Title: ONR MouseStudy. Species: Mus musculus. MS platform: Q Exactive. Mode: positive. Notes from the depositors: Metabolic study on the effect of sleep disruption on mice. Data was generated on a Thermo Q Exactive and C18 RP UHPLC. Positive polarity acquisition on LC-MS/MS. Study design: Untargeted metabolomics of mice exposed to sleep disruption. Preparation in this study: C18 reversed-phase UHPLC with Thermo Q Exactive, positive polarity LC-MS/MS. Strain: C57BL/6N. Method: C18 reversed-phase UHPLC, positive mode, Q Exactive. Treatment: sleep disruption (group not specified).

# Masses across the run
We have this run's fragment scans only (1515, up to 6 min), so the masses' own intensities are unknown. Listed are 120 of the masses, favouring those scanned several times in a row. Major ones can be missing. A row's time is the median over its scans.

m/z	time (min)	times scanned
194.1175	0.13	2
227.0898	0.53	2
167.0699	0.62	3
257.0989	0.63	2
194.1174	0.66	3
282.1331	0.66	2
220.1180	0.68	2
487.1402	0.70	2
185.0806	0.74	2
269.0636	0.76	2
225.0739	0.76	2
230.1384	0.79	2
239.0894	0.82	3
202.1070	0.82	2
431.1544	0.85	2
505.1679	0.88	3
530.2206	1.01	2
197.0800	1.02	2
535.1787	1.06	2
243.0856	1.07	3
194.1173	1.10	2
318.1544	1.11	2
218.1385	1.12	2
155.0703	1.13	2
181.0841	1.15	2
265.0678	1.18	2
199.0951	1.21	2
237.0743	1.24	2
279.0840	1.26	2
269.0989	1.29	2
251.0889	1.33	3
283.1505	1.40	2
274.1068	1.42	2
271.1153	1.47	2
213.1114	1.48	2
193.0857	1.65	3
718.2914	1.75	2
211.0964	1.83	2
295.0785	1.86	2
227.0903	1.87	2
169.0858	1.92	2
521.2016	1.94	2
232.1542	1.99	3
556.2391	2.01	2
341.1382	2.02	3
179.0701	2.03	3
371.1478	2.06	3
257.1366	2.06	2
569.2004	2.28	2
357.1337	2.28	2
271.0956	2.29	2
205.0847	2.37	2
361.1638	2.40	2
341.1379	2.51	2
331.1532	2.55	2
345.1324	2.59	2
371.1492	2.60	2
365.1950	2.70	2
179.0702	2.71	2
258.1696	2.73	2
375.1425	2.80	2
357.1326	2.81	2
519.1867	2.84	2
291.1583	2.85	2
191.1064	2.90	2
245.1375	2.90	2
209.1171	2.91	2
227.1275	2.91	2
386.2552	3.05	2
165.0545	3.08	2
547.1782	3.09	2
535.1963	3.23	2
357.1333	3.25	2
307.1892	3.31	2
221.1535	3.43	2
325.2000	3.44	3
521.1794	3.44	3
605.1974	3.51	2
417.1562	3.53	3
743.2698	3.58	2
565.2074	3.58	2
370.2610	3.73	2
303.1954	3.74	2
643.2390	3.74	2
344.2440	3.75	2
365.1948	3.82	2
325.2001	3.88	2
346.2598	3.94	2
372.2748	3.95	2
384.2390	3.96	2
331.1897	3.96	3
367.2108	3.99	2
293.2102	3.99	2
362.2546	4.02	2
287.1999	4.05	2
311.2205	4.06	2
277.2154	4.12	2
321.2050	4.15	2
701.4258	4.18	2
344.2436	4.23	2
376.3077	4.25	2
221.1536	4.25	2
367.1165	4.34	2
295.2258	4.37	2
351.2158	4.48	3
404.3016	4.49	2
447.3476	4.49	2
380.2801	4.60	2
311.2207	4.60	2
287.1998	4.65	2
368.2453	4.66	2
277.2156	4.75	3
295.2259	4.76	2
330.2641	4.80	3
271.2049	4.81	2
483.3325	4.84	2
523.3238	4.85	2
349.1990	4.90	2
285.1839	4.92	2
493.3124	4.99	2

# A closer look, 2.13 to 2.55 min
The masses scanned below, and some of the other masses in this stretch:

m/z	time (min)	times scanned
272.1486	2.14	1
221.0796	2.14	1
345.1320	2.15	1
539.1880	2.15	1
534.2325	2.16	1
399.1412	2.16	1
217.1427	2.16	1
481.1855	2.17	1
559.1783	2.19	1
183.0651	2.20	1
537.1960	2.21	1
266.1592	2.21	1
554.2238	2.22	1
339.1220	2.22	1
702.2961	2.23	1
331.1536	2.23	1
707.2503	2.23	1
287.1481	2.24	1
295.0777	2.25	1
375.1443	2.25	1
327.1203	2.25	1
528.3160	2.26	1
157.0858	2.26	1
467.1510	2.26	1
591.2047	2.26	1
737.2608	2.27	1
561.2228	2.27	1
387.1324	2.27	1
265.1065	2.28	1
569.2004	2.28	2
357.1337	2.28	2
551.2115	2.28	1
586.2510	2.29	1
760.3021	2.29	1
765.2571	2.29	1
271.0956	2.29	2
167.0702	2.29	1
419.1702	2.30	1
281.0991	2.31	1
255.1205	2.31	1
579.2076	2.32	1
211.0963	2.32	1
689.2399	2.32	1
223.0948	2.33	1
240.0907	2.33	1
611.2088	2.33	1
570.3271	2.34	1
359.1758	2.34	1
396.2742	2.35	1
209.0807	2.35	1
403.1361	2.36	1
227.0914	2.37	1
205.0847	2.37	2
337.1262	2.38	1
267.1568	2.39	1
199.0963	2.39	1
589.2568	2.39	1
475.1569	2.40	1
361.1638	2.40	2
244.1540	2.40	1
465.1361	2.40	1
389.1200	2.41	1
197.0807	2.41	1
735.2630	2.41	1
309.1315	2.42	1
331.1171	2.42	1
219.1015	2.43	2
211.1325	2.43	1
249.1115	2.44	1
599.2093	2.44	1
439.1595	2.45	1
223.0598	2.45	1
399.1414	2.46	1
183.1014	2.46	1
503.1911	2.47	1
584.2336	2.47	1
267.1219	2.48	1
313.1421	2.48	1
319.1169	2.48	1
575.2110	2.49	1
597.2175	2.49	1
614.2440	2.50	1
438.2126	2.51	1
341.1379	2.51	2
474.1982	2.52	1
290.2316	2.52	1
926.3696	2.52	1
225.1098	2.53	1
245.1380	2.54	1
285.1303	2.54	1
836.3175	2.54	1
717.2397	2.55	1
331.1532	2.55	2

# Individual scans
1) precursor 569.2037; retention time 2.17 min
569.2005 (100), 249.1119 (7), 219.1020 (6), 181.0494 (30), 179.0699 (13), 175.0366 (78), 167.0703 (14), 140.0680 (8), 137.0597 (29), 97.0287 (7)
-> Fragments with one fitting formula: 97.0287 C5H5O2+. No confident formula. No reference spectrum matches.

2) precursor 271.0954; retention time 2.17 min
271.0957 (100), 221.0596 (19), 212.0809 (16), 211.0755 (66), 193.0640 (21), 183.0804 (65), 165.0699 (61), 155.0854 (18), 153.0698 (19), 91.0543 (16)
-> C16H15O4+; most likely C16H14O4 as [M+H]+. No structure assigned. Likely class: Stilbenes.
Peak assignments: m/z 91.0543 C7H7+; m/z 153.0698 C12H9+; m/z 155.0854 C12H11+; m/z 165.0699 C13H9+; m/z 183.0804 C13H11O+ (C3H4O3 lost); m/z 193.0640 C14H9O+ (C2H6O3 lost); m/z 211.0755 C14H11O2+ (C2H4O2 lost); m/z 221.0596 C15H9O2+; m/z 271.0957 C16H15O4+ (precursor)
Ranked candidates for C16H14O4 [M+H]+: COc1cc(C=Cc2ccc(O)c(C=O)c2)ccc1O: 0.12; COc1cc(C=Cc2ccc(O)cc2)cc(C=O)c1O (in silico): 0.05; other: 0.83

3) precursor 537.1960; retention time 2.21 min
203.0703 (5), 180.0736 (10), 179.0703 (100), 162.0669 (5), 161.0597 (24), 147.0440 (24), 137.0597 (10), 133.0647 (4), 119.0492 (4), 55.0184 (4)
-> C26H33O12+; most likely C26H32O12 as [M+H]+. No structure assigned.
Peak assignments: m/z 55.0184 C3H3O+; m/z 119.0492 C8H7O+; m/z 147.0440 C9H7O2+; m/z 161.0597 C10H9O2+; m/z 179.0703 C10H11O3+; m/z 203.0703 C12H11O3+

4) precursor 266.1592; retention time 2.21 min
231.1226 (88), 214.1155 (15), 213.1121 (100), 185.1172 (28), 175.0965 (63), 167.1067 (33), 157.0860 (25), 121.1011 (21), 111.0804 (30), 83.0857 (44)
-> A weak lead: MG 8:1;O2, C11H20O6, [M+NH4]+.
Peak assignments: m/z 83.0857 C6H11+; m/z 111.0804 C7H11O+; m/z 121.1011 C9H13+; m/z 157.0860 C8H13O3+; m/z 167.1067 C10H15O2+; m/z 175.0965 C8H15O4+ (C3H9NO2 lost); m/z 185.1172 C10H17O3+; m/z 213.1121 C11H17O4+ (2 H2O + NH3 lost); m/z 231.1226 C11H19O5+ (H2O + NH3 lost)

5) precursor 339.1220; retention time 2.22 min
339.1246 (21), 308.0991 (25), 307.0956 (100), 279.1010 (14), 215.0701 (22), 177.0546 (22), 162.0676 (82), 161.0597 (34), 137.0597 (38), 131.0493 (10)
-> Composition C20H19O5+; not identified further.
Peak assignments: m/z 131.0493 C9H7O+; m/z 161.0597 C10H9O2+; m/z 162.0676 C10H10O2+•; m/z 177.0546 C10H9O3+; m/z 215.0701 C13H11O3+; m/z 279.1010 C18H15O3+ (C2H4O2 lost); m/z 307.0956 C19H15O4+ (CH4O lost); m/z 339.1246 C20H19O5+ (precursor)

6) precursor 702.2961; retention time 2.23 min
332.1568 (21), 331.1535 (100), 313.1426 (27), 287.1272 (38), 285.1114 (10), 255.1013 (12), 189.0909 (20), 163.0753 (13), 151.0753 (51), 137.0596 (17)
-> C32H48NO16+; most likely C32H44O16 as [M+NH4]+. No structure assigned. Likely class: 2-arylbenzofuran flavonoids.
Peak assignments: m/z 151.0753 C9H11O2+; m/z 163.0753 C10H11O2+; m/z 189.0909 C12H13O2+; m/z 255.1013 C16H15O3+; m/z 285.1114 C17H17O4+; m/z 287.1272 C17H19O4+; m/z 313.1426 C19H21O4+; m/z 331.1535 C19H23O5+

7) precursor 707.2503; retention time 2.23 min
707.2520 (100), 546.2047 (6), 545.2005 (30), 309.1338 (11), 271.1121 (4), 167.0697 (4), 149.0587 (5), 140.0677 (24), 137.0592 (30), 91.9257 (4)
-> Elutes with scan 6, and the two masses fit one molecule, C32H44O16, as [M+NH4]+ there and [M+Na]+ here. Tentatively Clemastanin B, COc1cc(CC2COC(c3ccc(OC4OC(CO)C(O)C(O)C4O)c(OC)c3)C2CO)ccc1OC1OC(CO)C(O)C(O)C1O or a related isomer (C32H44O16, [M+Na]+). A better scan would help confirm this.
Peak assignments: m/z 149.0587 C9H9O2+; m/z 167.0697 C9H11O3+; m/z 271.1121 C20H15O+; m/z 309.1338 C16H21O6+; m/z 707.2520 C32H44NaO16+ (precursor)

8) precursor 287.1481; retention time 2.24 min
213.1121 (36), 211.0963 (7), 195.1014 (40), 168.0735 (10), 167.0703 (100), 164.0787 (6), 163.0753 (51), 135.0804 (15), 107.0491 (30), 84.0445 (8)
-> C14H23O6+; most likely C14H22O6 as [M+H]+. No structure assigned.
Peak assignments: m/z 107.0491 C7H7O+; m/z 135.0804 C9H11O+; m/z 167.0703 C9H11O3+; m/z 195.1014 C11H15O3+ (C3H8O3 lost); m/z 211.0963 C11H15O4+ (C3H8O2 lost); m/z 213.1121 C11H17O4+ (C3H6O2 lost)
Ranked candidates for C14H22O6 [M+H]+: COc1cc(CCCO)cc(OC)c1OC(CO)CO: 0.14; other: 0.86

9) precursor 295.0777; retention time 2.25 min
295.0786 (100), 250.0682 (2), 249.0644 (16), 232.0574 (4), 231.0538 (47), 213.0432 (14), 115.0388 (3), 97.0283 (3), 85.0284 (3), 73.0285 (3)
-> Fragments with one fitting formula: 115.0388 C5H7O3+, 85.0284 C4H5O2+, 73.0285 C3H5O2+. No confident formula. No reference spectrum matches.

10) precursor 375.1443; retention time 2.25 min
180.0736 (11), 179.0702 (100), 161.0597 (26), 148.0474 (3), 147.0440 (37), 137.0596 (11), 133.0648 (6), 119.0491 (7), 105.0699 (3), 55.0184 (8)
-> C20H23O7+; most likely C20H22O7 as [M+H]+. No structure assigned.
Peak assignments: m/z 55.0184 C3H3O+; m/z 119.0491 C8H7O+; m/z 133.0648 C9H9O+; m/z 147.0440 C9H7O2+; m/z 161.0597 C10H9O2+; m/z 179.0702 C10H11O3+
Ranked candidates for C20H22O7 [M+H]+: Erythro-Guaiacylglycerol-beta-coniferyl aldehyde ether, COc1cc(C(O)C(CO)Oc2ccc(C=CC=O)cc2OC)ccc1O: 0.21; COc1cc(C(O)C(O)COc2ccc(C=CC=O)cc2OC)ccc1O: 0.12; other: 0.67

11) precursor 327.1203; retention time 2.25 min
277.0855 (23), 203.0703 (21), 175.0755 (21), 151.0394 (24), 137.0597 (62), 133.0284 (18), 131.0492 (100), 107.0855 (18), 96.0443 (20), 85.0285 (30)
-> Ion formula probably C19H19O5+. A better scan would help confirm this.
Peak assignments: m/z 85.0285 C4H5O2+; m/z 107.0855 C8H11+; m/z 131.0492 C9H7O+; m/z 133.0284 C8H5O2+; m/z 151.0394 C8H7O3+; m/z 175.0755 C11H11O2+; m/z 203.0703 C12H11O3+; m/z 277.0855 C18H13O3+
Ranked candidates for C19H18O5 [M+H]+: COc1cc(C2Cc3cc(C=CC=O)cc(OC)c3O2)ccc1O: 0.16; 1,5-Bis(4-hydroxy-3-methoxyphenyl)-1,4-pentadien-3-one, COc1cc(C=CC(=O)C=Cc2ccc(O)c(OC)c2)ccc1O: 0.03; other: 0.81

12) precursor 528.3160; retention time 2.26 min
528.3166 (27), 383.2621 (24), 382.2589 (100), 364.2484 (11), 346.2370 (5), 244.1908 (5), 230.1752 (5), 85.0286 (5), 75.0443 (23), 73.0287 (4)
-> C27H46NO9+; most likely C27H45NO9 as [M+H]+. No structure assigned.
Peak assignments: m/z 73.0287 C3H5O2+; m/z 75.0443 C3H7O2+; m/z 85.0286 C4H5O2+; m/z 230.1752 C12H24NO3+; m/z 244.1908 C13H26NO3+; m/z 346.2370 C21H32NO3+; m/z 364.2484 C21H34NO4+; m/z 382.2589 C21H36NO5+; m/z 528.3166 C27H46NO9+ (precursor)

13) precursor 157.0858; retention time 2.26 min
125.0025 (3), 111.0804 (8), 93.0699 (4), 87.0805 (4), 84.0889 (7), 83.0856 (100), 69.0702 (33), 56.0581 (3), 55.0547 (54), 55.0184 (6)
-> Composition C8H13O3+; not identified further.
Peak assignments: m/z 55.0184 C3H3O+; m/z 55.0547 C4H7+; m/z 69.0702 C5H9+ (C3H4O3 lost); m/z 83.0856 C6H11+ (C2H2O3 lost); m/z 87.0805 C5H11O+ (C3H2O2 lost); m/z 93.0699 C7H9+ (CH2O2 + H2O lost); m/z 111.0804 C7H11O+ (CH2O2 lost)

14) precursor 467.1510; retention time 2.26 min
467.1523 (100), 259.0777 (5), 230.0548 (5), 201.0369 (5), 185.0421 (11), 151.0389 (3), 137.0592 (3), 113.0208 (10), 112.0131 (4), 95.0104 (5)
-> C20H28NaO11+; most likely C20H28O11 as [M+Na]+. No structure assigned.
Peak assignments: m/z 95.0104 C3H4NaO2+; m/z 113.0208 C3H6NaO3+; m/z 151.0389 C8H7O3+; m/z 185.0421 C6H10NaO5+; m/z 201.0369 C6H10NaO6+; m/z 230.0548 C11H11NaO4+•; m/z 259.0777 C9H16NaO7+; m/z 467.1523 C20H28NaO11+ (precursor)
Ranked candidates for C20H28O11 [M+Na]+: COC(=O)C=Cc1ccc(OC(CO)COC2OC(CO)C(O)C(O)C2O)c(OC)c1 (in silico): 0.11; other: 0.89

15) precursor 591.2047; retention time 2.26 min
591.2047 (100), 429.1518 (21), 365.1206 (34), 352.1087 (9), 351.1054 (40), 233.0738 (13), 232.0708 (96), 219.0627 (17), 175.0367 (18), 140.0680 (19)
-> Tentatively Citrusin B, COc1cc(C(O)C(CO)Oc2c(OC)cc(C=CCO)cc2OC)ccc1OC1OC(CO)C(O)C(O)C1O or a related isomer (C27H36O13, [M+Na]+). Likely class: Lignan glycosides.
Peak assignments: m/z 175.0367 C8H8NaO3+; m/z 219.0627 C10H12NaO4+; m/z 232.0708 C11H13NaO4+•; m/z 351.1054 C15H20NaO8+; m/z 365.1206 C16H22NaO8+; m/z 429.1518 C21H26NaO8+; m/z 591.2047 C27H36NaO13+ (precursor)

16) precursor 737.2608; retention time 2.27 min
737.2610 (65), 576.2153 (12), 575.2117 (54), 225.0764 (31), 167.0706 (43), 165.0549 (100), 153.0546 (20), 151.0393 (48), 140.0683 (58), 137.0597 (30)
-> Ion formula probably C33H46NaO17+. This ion alone may not settle the call.
Peak assignments: m/z 151.0393 C8H7O3+; m/z 153.0546 C8H9O3+; m/z 165.0549 C9H9O3+; m/z 167.0706 C9H11O3+; m/z 225.0764 C11H13O5+; m/z 737.2610 C33H46NaO17+ (precursor)

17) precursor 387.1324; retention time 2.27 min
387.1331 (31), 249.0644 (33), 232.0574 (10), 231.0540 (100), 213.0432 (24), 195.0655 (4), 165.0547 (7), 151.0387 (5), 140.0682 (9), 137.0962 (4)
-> Candidate ion formulas, none certain: C15H23N4O6S+, score 0.11. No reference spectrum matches.

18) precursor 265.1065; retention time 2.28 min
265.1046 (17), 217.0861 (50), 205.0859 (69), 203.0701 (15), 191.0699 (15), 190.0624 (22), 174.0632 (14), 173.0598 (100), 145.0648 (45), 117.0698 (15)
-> Composition C14H17O5+; not identified further.
Peak assignments: m/z 117.0698 C9H9+; m/z 145.0648 C10H9O+; m/z 173.0598 C11H9O2+ (C3H8O3 lost); m/z 190.0624 C11H10O3+•; m/z 191.0699 C11H11O3+ (C3H6O2 lost); m/z 203.0701 C12H11O3+ (C2H6O2 lost); m/z 205.0859 C12H13O3+ (C2H4O2 lost); m/z 217.0861 C13H13O3+ (CH4O2 lost); m/z 265.1046 C14H17O5+ (precursor)

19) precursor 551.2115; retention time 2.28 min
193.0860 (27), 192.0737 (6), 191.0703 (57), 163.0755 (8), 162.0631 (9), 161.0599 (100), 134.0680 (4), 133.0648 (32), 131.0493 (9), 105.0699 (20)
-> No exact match. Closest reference: a known compound, COc1ccc(C(OC2OC(CO)C(O)C(O)C2O)C(CO)Oc2ccc(C=CCO)cc2OC)cc1O ([M+H-H2O]+ 521.2017), shifted by +30.0106 (+CH2O). Ion formula C27H35O12+. The link is tentative.
Peak assignments: m/z 105.0699 C8H9+; m/z 131.0493 C9H7O+; m/z 133.0648 C9H9O+; m/z 161.0599 C10H9O2+; m/z 163.0755 C10H11O2+; m/z 191.0703 C11H11O3+; m/z 193.0860 C11H13O3+

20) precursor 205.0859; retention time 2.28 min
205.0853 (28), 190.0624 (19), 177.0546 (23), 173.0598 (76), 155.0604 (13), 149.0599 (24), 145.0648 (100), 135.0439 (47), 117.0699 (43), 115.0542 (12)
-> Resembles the [M+H-H2O]+ spectrum of Sinapyl alcohol (COc1cc(C=CCO)cc(OC)c1O, m/z 193.0859); the precursor differs by +C. That gives C12H13O3+. The scaffold is a hypothesis.
Peak assignments: m/z 115.0542 C9H7+ (C3H6O3 lost); m/z 117.0699 C9H9+ (C3H4O3 lost); m/z 135.0439 C8H7O2+ (C4H6O lost); m/z 145.0648 C10H9O+ (C2H4O2 lost); m/z 149.0599 C9H9O2+ (C3H4O lost); m/z 173.0598 C11H9O2+ (CH4O lost); m/z 177.0546 C10H9O3+ (C2H4 lost); m/z 190.0624 C11H10O3+•; m/z 205.0853 C12H13O3+ (precursor)

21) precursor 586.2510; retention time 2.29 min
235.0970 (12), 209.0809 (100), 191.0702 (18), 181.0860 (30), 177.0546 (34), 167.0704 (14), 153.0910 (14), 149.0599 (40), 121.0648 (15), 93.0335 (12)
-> Elutes with scan 15, and together they fit one molecule, C27H36O13, as [M+Na]+ there and [M+NH4]+ here. Tentatively Citrusin B, COc1cc(C(O)C(CO)Oc2c(OC)cc(C=CCO)cc2OC)ccc1OC1OC(CO)C(O)C(O)C1O or a related isomer (C27H36O13, [M+NH4]+).
Peak assignments: m/z 93.0335 C6H5O+; m/z 121.0648 C8H9O+; m/z 149.0599 C9H9O2+; m/z 153.0910 C9H13O2+; m/z 167.0704 C9H11O3+; m/z 177.0546 C10H9O3+; m/z 181.0860 C10H13O3+; m/z 191.0702 C11H11O3+; m/z 209.0809 C11H13O4+; m/z 235.0970 C13H15O4+
Ranked candidates for C27H36O13 [M+NH4]+: Citrusin B, COc1cc(C(O)C(CO)Oc2c(OC)cc(C=CCO)cc2OC)ccc1OC1OC(CO)C(O)C(O)C1O: 0.30; Guaiacylglycerol beta-sinapyl ether 7-O-glucoside, COc1cc(C(OC2OC(CO)C(O)C(O)C2O)C(CO)Oc2c(OC)cc(C=CCO)cc2OC)ccc1O: 0.11; COc1cc(C(O)C(CO)Oc2c(OC)cc(C=CCOC3OC(CO)C(O)C(O)C3O)cc2OC)ccc1O: 0.03; other: 0.56

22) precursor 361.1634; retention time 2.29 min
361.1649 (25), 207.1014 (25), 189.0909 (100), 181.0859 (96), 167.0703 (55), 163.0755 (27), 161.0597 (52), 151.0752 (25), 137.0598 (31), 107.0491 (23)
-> Composition C20H25O6+; not identified further.
Peak assignments: m/z 107.0491 C7H7O+; m/z 151.0752 C9H11O2+; m/z 161.0597 C10H9O2+; m/z 163.0755 C10H11O2+; m/z 167.0703 C9H11O3+; m/z 181.0859 C10H13O3+; m/z 189.0909 C12H13O2+; m/z 207.1014 C12H15O3+; m/z 361.1649 C20H25O6+ (precursor)

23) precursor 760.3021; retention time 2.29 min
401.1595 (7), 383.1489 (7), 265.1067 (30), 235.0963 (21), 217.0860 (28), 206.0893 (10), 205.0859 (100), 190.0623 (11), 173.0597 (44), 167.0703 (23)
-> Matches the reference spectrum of Eleutheroside E. Formula C34H46O18, ion [M+NH4]+, structure C1(c2cc(OC)c(OC3OC(CO)C(O)C(O)C3O)c(OC)c2)OCC2C(c3cc(OC)c(OC4OC(CO)C(O)C(O)C4O)c(OC)c3)OCC12. Regioisomers cannot be ruled out by MS2. (Lignans, neolignans and related compounds > Lignan glycosides).
Peak assignments: m/z 167.0703 C9H11O3+; m/z 173.0597 C11H9O2+; m/z 190.0623 C11H10O3+•; m/z 205.0859 C12H13O3+; m/z 217.0860 C13H13O3+; m/z 235.0963 C13H15O4+; m/z 265.1067 C14H17O5+; m/z 383.1489 C22H23O6+; m/z 401.1595 C22H25O7+

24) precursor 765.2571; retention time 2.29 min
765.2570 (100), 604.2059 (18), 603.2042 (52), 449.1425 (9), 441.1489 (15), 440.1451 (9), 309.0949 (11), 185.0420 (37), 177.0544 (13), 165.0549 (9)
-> Elutes with scan 23, and the two masses fit one molecule, C34H46O18, as [M+NH4]+ there and [M+Na]+ here. Likely Eleutheroside E, COc1cc(C2OCC3C(c4cc(OC)c(OC5OC(CO)C(O)C(O)C5O)c(OC)c4)OCC23)cc(OC)c1OC1OC(CO)C(O)C(O)C1O or a close isomer (C34H46O18, [M+Na]+). Likely class: Lignan glycosides.
Peak assignments: m/z 165.0549 C9H9O3+; m/z 177.0544 C10H9O3+; m/z 185.0420 C6H10NaO5+; m/z 309.0949 C13H18NaO7+; m/z 603.2042 C28H36NaO13+; m/z 765.2570 C34H46NaO18+ (precursor)

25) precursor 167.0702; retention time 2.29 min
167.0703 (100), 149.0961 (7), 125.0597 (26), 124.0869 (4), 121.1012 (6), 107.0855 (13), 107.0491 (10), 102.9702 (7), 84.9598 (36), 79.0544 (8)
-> C9H11O3+; most likely C9H10O3 as [M+H]+. No structure assigned.
Peak assignments: m/z 79.0544 C6H7+ (C3H4O3 lost); m/z 107.0491 C7H7O+ (C2H4O2 lost); m/z 125.0597 C7H9O2+ (C2H2O lost); m/z 167.0703 C9H11O3+ (precursor)
Ranked candidates for C9H10O3 [M+H]+: 3-phenyllactic acid, O=C(O)C(O)Cc1ccccc1: 0.06; 3-[5-(hydroxymethyl)furan-2-yl]-2-methylprop-2-enal, CC(C=O)=Cc1ccc(CO)o1: 0.04; other: 0.90

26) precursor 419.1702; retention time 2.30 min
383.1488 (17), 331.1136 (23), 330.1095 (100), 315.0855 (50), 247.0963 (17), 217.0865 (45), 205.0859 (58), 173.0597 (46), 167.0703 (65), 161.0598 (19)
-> Likely syringaresinol, COc1cc(C2OCC3C(c4cc(OC)c(O)c(OC)c4)OCC23)cc(OC)c1O or a close isomer (C22H26O8, [M+H]+).
Peak assignments: m/z 161.0598 C10H9O2+; m/z 167.0703 C9H11O3+; m/z 173.0597 C11H9O2+; m/z 205.0859 C12H13O3+; m/z 217.0865 C13H13O3+; m/z 247.0963 C14H15O4+; m/z 315.0855 C17H15O6+; m/z 330.1095 C18H18O6+•; m/z 383.1488 C22H23O6+ (2 H2O lost)
Ranked candidates for C22H26O8 [M+H]+: syringaresinol, COc1cc(C2OCC3C(c4cc(OC)c(O)c(OC)c4)OCC23)cc(OC)c1O: 0.34; other: 0.66

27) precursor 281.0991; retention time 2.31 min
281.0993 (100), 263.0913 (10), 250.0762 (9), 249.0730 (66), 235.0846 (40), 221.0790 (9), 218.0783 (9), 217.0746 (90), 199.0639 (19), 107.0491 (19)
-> Ion formula probably C12H18NaO6+. This ion alone may not settle the call.

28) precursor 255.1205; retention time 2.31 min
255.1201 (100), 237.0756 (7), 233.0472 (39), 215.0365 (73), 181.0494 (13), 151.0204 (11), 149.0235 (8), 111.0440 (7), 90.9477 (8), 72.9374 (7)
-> Likely inorganic or metal-containing ion. A better scan would help confirm this.

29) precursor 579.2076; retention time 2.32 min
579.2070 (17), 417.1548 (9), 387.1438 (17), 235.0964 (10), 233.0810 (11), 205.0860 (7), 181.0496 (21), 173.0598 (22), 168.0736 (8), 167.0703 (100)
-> Composition C28H35O13+; not identified further. Likely class: Lignan glycosides.
Peak assignments: m/z 167.0703 C9H11O3+; m/z 173.0598 C11H9O2+; m/z 181.0496 C9H9O4+; m/z 205.0860 C12H13O3+; m/z 233.0810 C13H13O4+; m/z 235.0964 C13H15O4+; m/z 387.1438 C21H23O7+; m/z 417.1548 C22H25O8+; m/z 579.2070 C28H35O13+ (precursor)
Ranked candidates for C28H36O14 [M+H-H2O]+: COc1cc(C2OCC3(OC4OC(CO)C(O)C(O)C4O)C(c4cc(OC)c(O)c(OC)c4)OCC23)cc(OC)c1O: 0.15; other: 0.85

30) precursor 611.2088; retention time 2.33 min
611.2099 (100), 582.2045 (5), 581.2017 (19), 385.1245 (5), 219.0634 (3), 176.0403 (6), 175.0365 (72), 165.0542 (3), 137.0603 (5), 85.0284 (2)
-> C30H36NaO12+; most likely C30H36O12 as [M+Na]+. No structure assigned.
Peak assignments: m/z 175.0365 C8H8NaO3+; m/z 219.0634 C10H12NaO4+; m/z 385.1245 C19H22NaO7+; m/z 581.2017 C29H34NaO11+ (CH2O lost); m/z 611.2099 C30H36NaO12+ (precursor)

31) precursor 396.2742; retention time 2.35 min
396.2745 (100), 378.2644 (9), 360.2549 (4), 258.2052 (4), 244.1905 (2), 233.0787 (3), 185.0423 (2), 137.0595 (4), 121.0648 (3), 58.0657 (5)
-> C22H38NO5+; most likely C22H37NO5 as [M+H]+. No structure assigned.
Peak assignments: m/z 58.0657 C3H8N+; m/z 121.0648 C8H9O+; m/z 244.1905 C13H26NO3+; m/z 258.2052 C14H28NO3+; m/z 360.2549 C22H34NO3+ (2 H2O lost); m/z 378.2644 C22H36NO4+ (H2O lost); m/z 396.2745 C22H38NO5+ (precursor)

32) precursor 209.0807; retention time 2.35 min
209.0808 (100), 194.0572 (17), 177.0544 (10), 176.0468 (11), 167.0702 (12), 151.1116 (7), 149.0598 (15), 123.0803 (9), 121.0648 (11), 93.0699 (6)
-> Composition C11H13O4+; not identified further.
Peak assignments: m/z 93.0699 C7H9+; m/z 121.0648 C8H9O+ (C3H4O3 lost); m/z 123.0803 C8H11O+ (C3H2O3 lost); m/z 149.0598 C9H9O2+ (C2H4O2 lost); m/z 167.0702 C9H11O3+ (C2H2O lost); m/z 176.0468 C10H8O3+•; m/z 177.0544 C10H9O3+ (CH4O lost); m/z 194.0572 C10H10O4+•; m/z 209.0808 C11H13O4+ (precursor)

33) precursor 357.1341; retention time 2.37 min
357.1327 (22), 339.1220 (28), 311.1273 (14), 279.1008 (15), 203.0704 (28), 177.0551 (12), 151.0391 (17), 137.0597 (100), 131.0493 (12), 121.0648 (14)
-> Ion formula probably C20H21O6+. A better scan would help confirm this.
Peak assignments: m/z 121.0648 C8H9O+; m/z 131.0493 C9H7O+; m/z 151.0391 C8H7O3+; m/z 177.0551 C10H9O3+; m/z 203.0704 C12H11O3+; m/z 279.1008 C18H15O3+ (C2H6O3 lost); m/z 311.1273 C19H19O4+ (CH2O2 lost); m/z 339.1220 C20H19O5+ (H2O lost); m/z 357.1327 C20H21O6+ (precursor)

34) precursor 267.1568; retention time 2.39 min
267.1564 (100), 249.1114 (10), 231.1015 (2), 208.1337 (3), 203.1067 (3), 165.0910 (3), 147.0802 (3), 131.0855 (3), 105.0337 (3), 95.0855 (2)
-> C13H24NaO4+; most likely C13H24O4 as [M+Na]+. No structure assigned. This ion alone may not settle the call.
Peak assignments: m/z 95.0855 C7H11+; m/z 105.0337 C7H5O+; m/z 131.0855 C10H11+; m/z 147.0802 C10H11O+; m/z 165.0910 C10H13O2+; m/z 267.1564 C13H24NaO4+ (precursor)

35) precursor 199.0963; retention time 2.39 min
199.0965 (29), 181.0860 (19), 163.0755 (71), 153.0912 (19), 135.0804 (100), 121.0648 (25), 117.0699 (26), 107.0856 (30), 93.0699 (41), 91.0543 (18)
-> C10H15O4+; most likely C10H14O4 as [M+H]+. No structure assigned.
Peak assignments: m/z 91.0543 C7H7+; m/z 93.0699 C7H9+; m/z 107.0856 C8H11+ (C2H4O4 lost); m/z 117.0699 C9H9+; m/z 121.0648 C8H9O+ (C2H6O3 lost); m/z 135.0804 C9H11O+ (CH2O2 + H2O lost); m/z 153.0912 C9H13O2+ (CH2O2 lost); m/z 163.0755 C10H11O2+ (2 H2O lost); m/z 181.0860 C10H13O3+ (H2O lost); m/z 199.0965 C10H15O4+ (precursor)

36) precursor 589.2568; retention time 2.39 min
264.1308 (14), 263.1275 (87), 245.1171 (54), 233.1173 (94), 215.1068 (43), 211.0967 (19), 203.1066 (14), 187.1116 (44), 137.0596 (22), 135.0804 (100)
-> No confident formula. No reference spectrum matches.

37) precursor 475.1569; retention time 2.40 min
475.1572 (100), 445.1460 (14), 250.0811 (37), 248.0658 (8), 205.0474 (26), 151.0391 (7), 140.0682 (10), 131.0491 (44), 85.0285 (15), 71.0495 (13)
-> C22H28NaO10+; most likely C22H28O10 as [M+Na]+. No structure assigned.
Peak assignments: m/z 71.0495 C4H7O+; m/z 85.0285 C4H5O2+; m/z 131.0491 C9H7O+; m/z 151.0391 C8H7O3+; m/z 205.0474 C9H10NaO4+; m/z 248.0658 C11H13NaO5+•; m/z 250.0811 C11H15NaO5+•; m/z 445.1460 C21H26NaO9+ (CH2O lost); m/z 475.1572 C22H28NaO10+ (precursor)

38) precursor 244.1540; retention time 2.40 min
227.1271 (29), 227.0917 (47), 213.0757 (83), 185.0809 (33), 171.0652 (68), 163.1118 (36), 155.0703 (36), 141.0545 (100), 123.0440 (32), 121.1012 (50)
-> C12H22NO4+; most likely C12H18O4 as [M+NH4]+. No structure assigned.
Peak assignments: m/z 121.1012 C9H13+; m/z 123.0440 C7H7O2+; m/z 141.0545 C7H9O3+; m/z 155.0703 C8H11O3+ (C4H11NO lost); m/z 163.1118 C11H15O+; m/z 171.0652 C8H11O4+ (C4H11N lost); m/z 185.0809 C9H13O4+ (C3H9N lost); m/z 227.1271 C12H19O4+ (NH3 lost)

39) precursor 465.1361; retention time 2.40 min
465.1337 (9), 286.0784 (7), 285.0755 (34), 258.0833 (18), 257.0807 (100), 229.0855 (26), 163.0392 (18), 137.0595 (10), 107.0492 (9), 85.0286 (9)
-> Level 3: related to the [M+H]+ ion of Hovetrichoside C, O=C1c2c(OC3OC(CO)C(O)C(O)C3O)cc(O)cc2OC1(O)Cc1ccc(O)cc1, with +CH2 (+14.0157 Da). That gives C22H24O11 ([M+H]+). Treat the relationship as a lead only.
Peak assignments: m/z 85.0286 C4H5O2+; m/z 107.0492 C7H7O+; m/z 163.0392 C9H7O3+; m/z 229.0855 C14H13O3+; m/z 257.0807 C15H13O4+; m/z 285.0755 C16H13O5+; m/z 465.1337 C22H25O11+ (precursor)

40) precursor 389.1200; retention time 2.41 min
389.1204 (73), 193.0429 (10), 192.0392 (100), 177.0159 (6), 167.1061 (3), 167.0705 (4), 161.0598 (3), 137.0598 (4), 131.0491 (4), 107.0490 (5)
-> C18H22NaO8+; most likely C18H22O8 as [M+Na]+. No structure assigned.
Peak assignments: m/z 107.0490 C7H7O+; m/z 177.0159 C7H6NaO4+; m/z 192.0392 C8H9NaO4+•; m/z 389.1204 C18H22NaO8+ (precursor)
Ranked candidates for C18H22O8 [M+Na]+: COc1cc(C(O)C(CO)Oc2c(OC)cc(O)cc2OC)ccc1O: 0.14; COc1cc(C(O)COc2c(OC)cc(O)cc2OC)cc(OC)c1O (in silico): 0.03; other: 0.83

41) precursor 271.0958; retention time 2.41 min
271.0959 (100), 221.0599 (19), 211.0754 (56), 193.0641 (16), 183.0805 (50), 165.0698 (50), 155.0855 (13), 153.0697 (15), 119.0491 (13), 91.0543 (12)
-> Tentatively COc1cc(C=Cc2ccc(O)c(C=O)c2)ccc1O or a related isomer (C16H14O4, [M+H]+). Likely class: Stilbenes.
Peak assignments: m/z 91.0543 C7H7+; m/z 119.0491 C8H7O+; m/z 153.0697 C12H9+; m/z 155.0855 C12H11+; m/z 165.0698 C13H9+; m/z 183.0805 C13H11O+ (C3H4O3 lost); m/z 193.0641 C14H9O+ (C2H6O3 lost); m/z 211.0754 C14H11O2+ (C2H4O2 lost); m/z 221.0599 C15H9O2+; m/z 271.0959 C16H15O4+ (precursor)
Ranked candidates for C16H14O4 [M+H]+: COc1cc(C=Cc2ccc(O)c(C=O)c2)ccc1O: 0.12; COc1cc(C=Cc2ccc(O)cc2)cc(C=O)c1O (in silico): 0.05; other: 0.83

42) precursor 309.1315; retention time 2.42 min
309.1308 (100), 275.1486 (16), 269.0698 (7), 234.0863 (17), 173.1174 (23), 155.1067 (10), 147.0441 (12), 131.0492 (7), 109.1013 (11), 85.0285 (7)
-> C14H22NaO6+; most likely C14H22O6 as [M+Na]+. No structure assigned.
Peak assignments: m/z 85.0285 C4H5O2+; m/z 109.1013 C8H13+; m/z 131.0492 C9H7O+; m/z 147.0441 C9H7O2+; m/z 155.1067 C9H15O2+; m/z 173.1174 C9H17O3+; m/z 234.0863 C11H15NaO4+•; m/z 309.1308 C14H22NaO6+ (precursor)

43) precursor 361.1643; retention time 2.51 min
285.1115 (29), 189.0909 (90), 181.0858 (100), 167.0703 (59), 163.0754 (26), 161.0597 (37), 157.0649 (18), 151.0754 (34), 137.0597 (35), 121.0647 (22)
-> Composition C20H25O6+; not identified further.
Peak assignments: m/z 121.0647 C8H9O+; m/z 151.0754 C9H11O2+; m/z 157.0649 C11H9O+; m/z 161.0597 C10H9O2+; m/z 163.0754 C10H11O2+; m/z 167.0703 C9H11O3+; m/z 181.0858 C10H13O3+; m/z 189.0909 C12H13O2+; m/z 285.1115 C17H17O4+ (C3H8O2 lost)

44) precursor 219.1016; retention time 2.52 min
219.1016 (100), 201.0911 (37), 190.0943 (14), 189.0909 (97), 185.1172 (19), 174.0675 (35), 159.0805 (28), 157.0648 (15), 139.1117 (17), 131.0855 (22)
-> Composition C13H15O3+; not identified further.
Peak assignments: m/z 131.0855 C10H11+ (C3H4O3 lost); m/z 157.0648 C11H9O+ (C2H6O2 lost); m/z 159.0805 C11H11O+ (C2H4O2 lost); m/z 174.0675 C11H10O2+•; m/z 189.0909 C12H13O2+ (CH2O lost); m/z 201.0911 C13H13O2+ (H2O lost); m/z 219.1016 C13H15O3+ (precursor)

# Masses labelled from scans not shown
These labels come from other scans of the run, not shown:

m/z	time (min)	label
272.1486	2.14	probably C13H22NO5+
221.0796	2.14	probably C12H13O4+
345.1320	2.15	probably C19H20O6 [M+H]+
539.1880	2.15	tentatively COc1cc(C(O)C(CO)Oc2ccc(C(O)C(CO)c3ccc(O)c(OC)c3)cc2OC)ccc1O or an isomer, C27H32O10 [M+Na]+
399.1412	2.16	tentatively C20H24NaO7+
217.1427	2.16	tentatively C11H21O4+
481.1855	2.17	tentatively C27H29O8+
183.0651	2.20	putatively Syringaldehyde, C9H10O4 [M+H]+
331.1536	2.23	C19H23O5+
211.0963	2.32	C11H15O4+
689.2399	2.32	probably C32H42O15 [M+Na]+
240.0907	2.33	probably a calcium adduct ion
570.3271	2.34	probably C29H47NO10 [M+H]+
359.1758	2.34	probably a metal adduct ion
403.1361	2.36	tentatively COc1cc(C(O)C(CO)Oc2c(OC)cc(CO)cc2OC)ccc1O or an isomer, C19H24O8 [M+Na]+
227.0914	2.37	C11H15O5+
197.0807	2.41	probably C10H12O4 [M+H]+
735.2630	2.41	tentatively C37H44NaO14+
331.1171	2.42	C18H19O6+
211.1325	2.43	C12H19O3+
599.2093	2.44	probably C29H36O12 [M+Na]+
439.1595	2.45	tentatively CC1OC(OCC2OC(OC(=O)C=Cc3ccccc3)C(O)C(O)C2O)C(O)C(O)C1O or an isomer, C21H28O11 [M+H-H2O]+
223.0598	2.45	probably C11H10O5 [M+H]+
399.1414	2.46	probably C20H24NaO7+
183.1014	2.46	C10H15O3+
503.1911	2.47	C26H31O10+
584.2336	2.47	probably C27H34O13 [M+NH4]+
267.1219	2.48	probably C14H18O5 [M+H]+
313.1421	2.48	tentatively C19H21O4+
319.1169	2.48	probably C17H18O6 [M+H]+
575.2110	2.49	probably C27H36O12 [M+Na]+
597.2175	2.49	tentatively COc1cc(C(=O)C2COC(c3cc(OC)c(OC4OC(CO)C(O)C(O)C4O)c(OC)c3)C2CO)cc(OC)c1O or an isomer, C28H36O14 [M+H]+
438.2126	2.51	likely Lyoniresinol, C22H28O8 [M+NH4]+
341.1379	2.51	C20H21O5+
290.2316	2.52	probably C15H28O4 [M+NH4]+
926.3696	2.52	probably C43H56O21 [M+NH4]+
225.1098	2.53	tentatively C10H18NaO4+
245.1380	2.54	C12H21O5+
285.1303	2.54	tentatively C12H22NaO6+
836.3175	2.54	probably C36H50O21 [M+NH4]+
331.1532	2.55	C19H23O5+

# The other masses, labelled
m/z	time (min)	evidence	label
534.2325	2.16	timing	probably [M+NH4]+ of the molecule that gives 539.1880 (C27H32O10)
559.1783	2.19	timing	probably [M+Na]+ of the molecule that gives 537.1960 (C26H32O12)
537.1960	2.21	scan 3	probably C26H32O12 [M+H]+
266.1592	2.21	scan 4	tentatively MG 8:1;O2, C11H20O6 [M+NH4]+
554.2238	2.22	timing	probably [M+NH4]+ of the molecule that gives 537.1960 (C26H32O12)
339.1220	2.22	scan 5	C20H19O5+
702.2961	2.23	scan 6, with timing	probably [M+NH4]+ of the molecule that gives 707.2503 (tentatively Clemastanin B or an isomer)
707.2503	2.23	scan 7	tentatively Clemastanin B or an isomer, C32H44O16 [M+Na]+
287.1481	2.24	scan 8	probably C14H22O6 [M+H]+
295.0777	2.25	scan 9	unknown
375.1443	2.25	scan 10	probably C20H22O7 [M+H]+
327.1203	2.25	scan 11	tentatively C19H19O5+
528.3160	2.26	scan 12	probably C27H45NO9 [M+H]+
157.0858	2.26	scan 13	C8H13O3+
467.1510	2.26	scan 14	probably C20H28O11 [M+Na]+
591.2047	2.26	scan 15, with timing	probably [M+Na]+ of the molecule that gives 586.2510 (tentatively Citrusin B or an isomer)
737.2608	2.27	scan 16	tentatively C33H46NaO17+
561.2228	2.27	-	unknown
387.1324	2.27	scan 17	unknown
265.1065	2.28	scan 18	C14H17O5+
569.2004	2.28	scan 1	unknown
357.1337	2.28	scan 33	tentatively C20H21O6+
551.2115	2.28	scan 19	C27H35O12+
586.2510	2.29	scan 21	tentatively Citrusin B or an isomer, C27H36O13 [M+NH4]+
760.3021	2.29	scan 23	putatively Eleutheroside E or an isomer, C34H46O18 [M+NH4]+
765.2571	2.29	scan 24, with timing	probably [M+Na]+ of the molecule that gives 760.3021 (putatively Eleutheroside E or an isomer)
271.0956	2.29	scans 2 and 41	tentatively COc1cc(C=Cc2ccc(O)c(C=O)c2)ccc1O or an isomer, C16H14O4 [M+H]+
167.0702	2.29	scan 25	probably C9H10O3 [M+H]+
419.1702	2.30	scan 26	likely syringaresinol or an isomer, C22H26O8 [M+H]+
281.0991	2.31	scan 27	tentatively C12H18NaO6+
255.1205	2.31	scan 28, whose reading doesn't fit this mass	unknown
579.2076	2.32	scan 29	C28H35O13+
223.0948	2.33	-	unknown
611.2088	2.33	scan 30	probably C30H36O12 [M+Na]+
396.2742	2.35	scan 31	probably C22H37NO5 [M+H]+
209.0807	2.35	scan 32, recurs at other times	C11H13O4+ (perhaps background, or a peak's tail)
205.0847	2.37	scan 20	C12H13O3+
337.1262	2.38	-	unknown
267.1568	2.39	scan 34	probably C13H24O4 [M+Na]+
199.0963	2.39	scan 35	probably C10H14O4 [M+H]+
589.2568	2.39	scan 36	unknown
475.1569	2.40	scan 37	probably C22H28O10 [M+Na]+
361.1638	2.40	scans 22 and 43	C20H25O6+
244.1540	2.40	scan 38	probably C12H18O4 [M+NH4]+
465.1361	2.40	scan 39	probably C22H24O11 [M+H]+
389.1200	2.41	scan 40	probably C18H22O8 [M+Na]+
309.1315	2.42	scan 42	probably C14H22O6 [M+Na]+
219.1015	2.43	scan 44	C13H15O3+
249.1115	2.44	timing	probably [M+H-H2O]+ of the molecule that gives 267.1219 (C14H18O5)
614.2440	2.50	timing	probably [M+NH4]+ of the molecule that gives 597.2175 (C28H36O14)
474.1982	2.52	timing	probably [M+NH4]+ of the molecule that gives 439.1595 (C21H28O11)
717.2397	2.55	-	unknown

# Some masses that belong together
- At 2.15 min, 2 masses probably come from one molecule, tentatively COc1cc(C(O)C(CO)Oc2ccc(C(O)C(CO)c3ccc(O)c(OC)c3)cc2OC)ccc1O or an isomer (C27H32O10): 539.1880 [M+Na]+ and 534.2325 [M+NH4]+.
- At 2.21 min, 3 masses probably come from one molecule, C26H32O12: 537.1960 [M+H]+, 559.1783 [M+Na]+ and 554.2238 [M+NH4]+.
- At 2.23 min, 2 masses probably come from one molecule, tentatively Clemastanin B or an isomer (C32H44O16): 707.2503 [M+Na]+ and 702.2961 [M+NH4]+.
- At 2.29 min, 2 masses probably come from one molecule, tentatively Citrusin B or an isomer (C27H36O13): 586.2510 [M+NH4]+ and 591.2047 [M+Na]+.
- At 2.29 min, 2 masses probably come from one molecule, putatively Eleutheroside E or an isomer (C34H46O18): 760.3021 [M+NH4]+ and 765.2571 [M+Na]+.
- At 2.45 min, 2 masses probably come from one molecule, tentatively CC1OC(OCC2OC(OC(=O)C=Cc3ccccc3)C(O)C(O)C2O)C(O)C(O)C1O or an isomer (C21H28O11): 439.1595 [M+H-H2O]+ and 474.1982 [M+NH4]+.
- At 2.48 min, 2 masses probably come from one molecule, C14H18O5: 267.1219 [M+H]+ and 249.1115 [M+H-H2O]+.
- At 2.49 min, 2 masses probably come from one molecule, tentatively COc1cc(C(=O)C2COC(c3cc(OC)c(OC4OC(CO)C(O)C(O)C4O)c(OC)c3)C2CO)cc(OC)c1O or an isomer (C28H36O14): 597.2175 [M+H]+ and 614.2440 [M+NH4]+.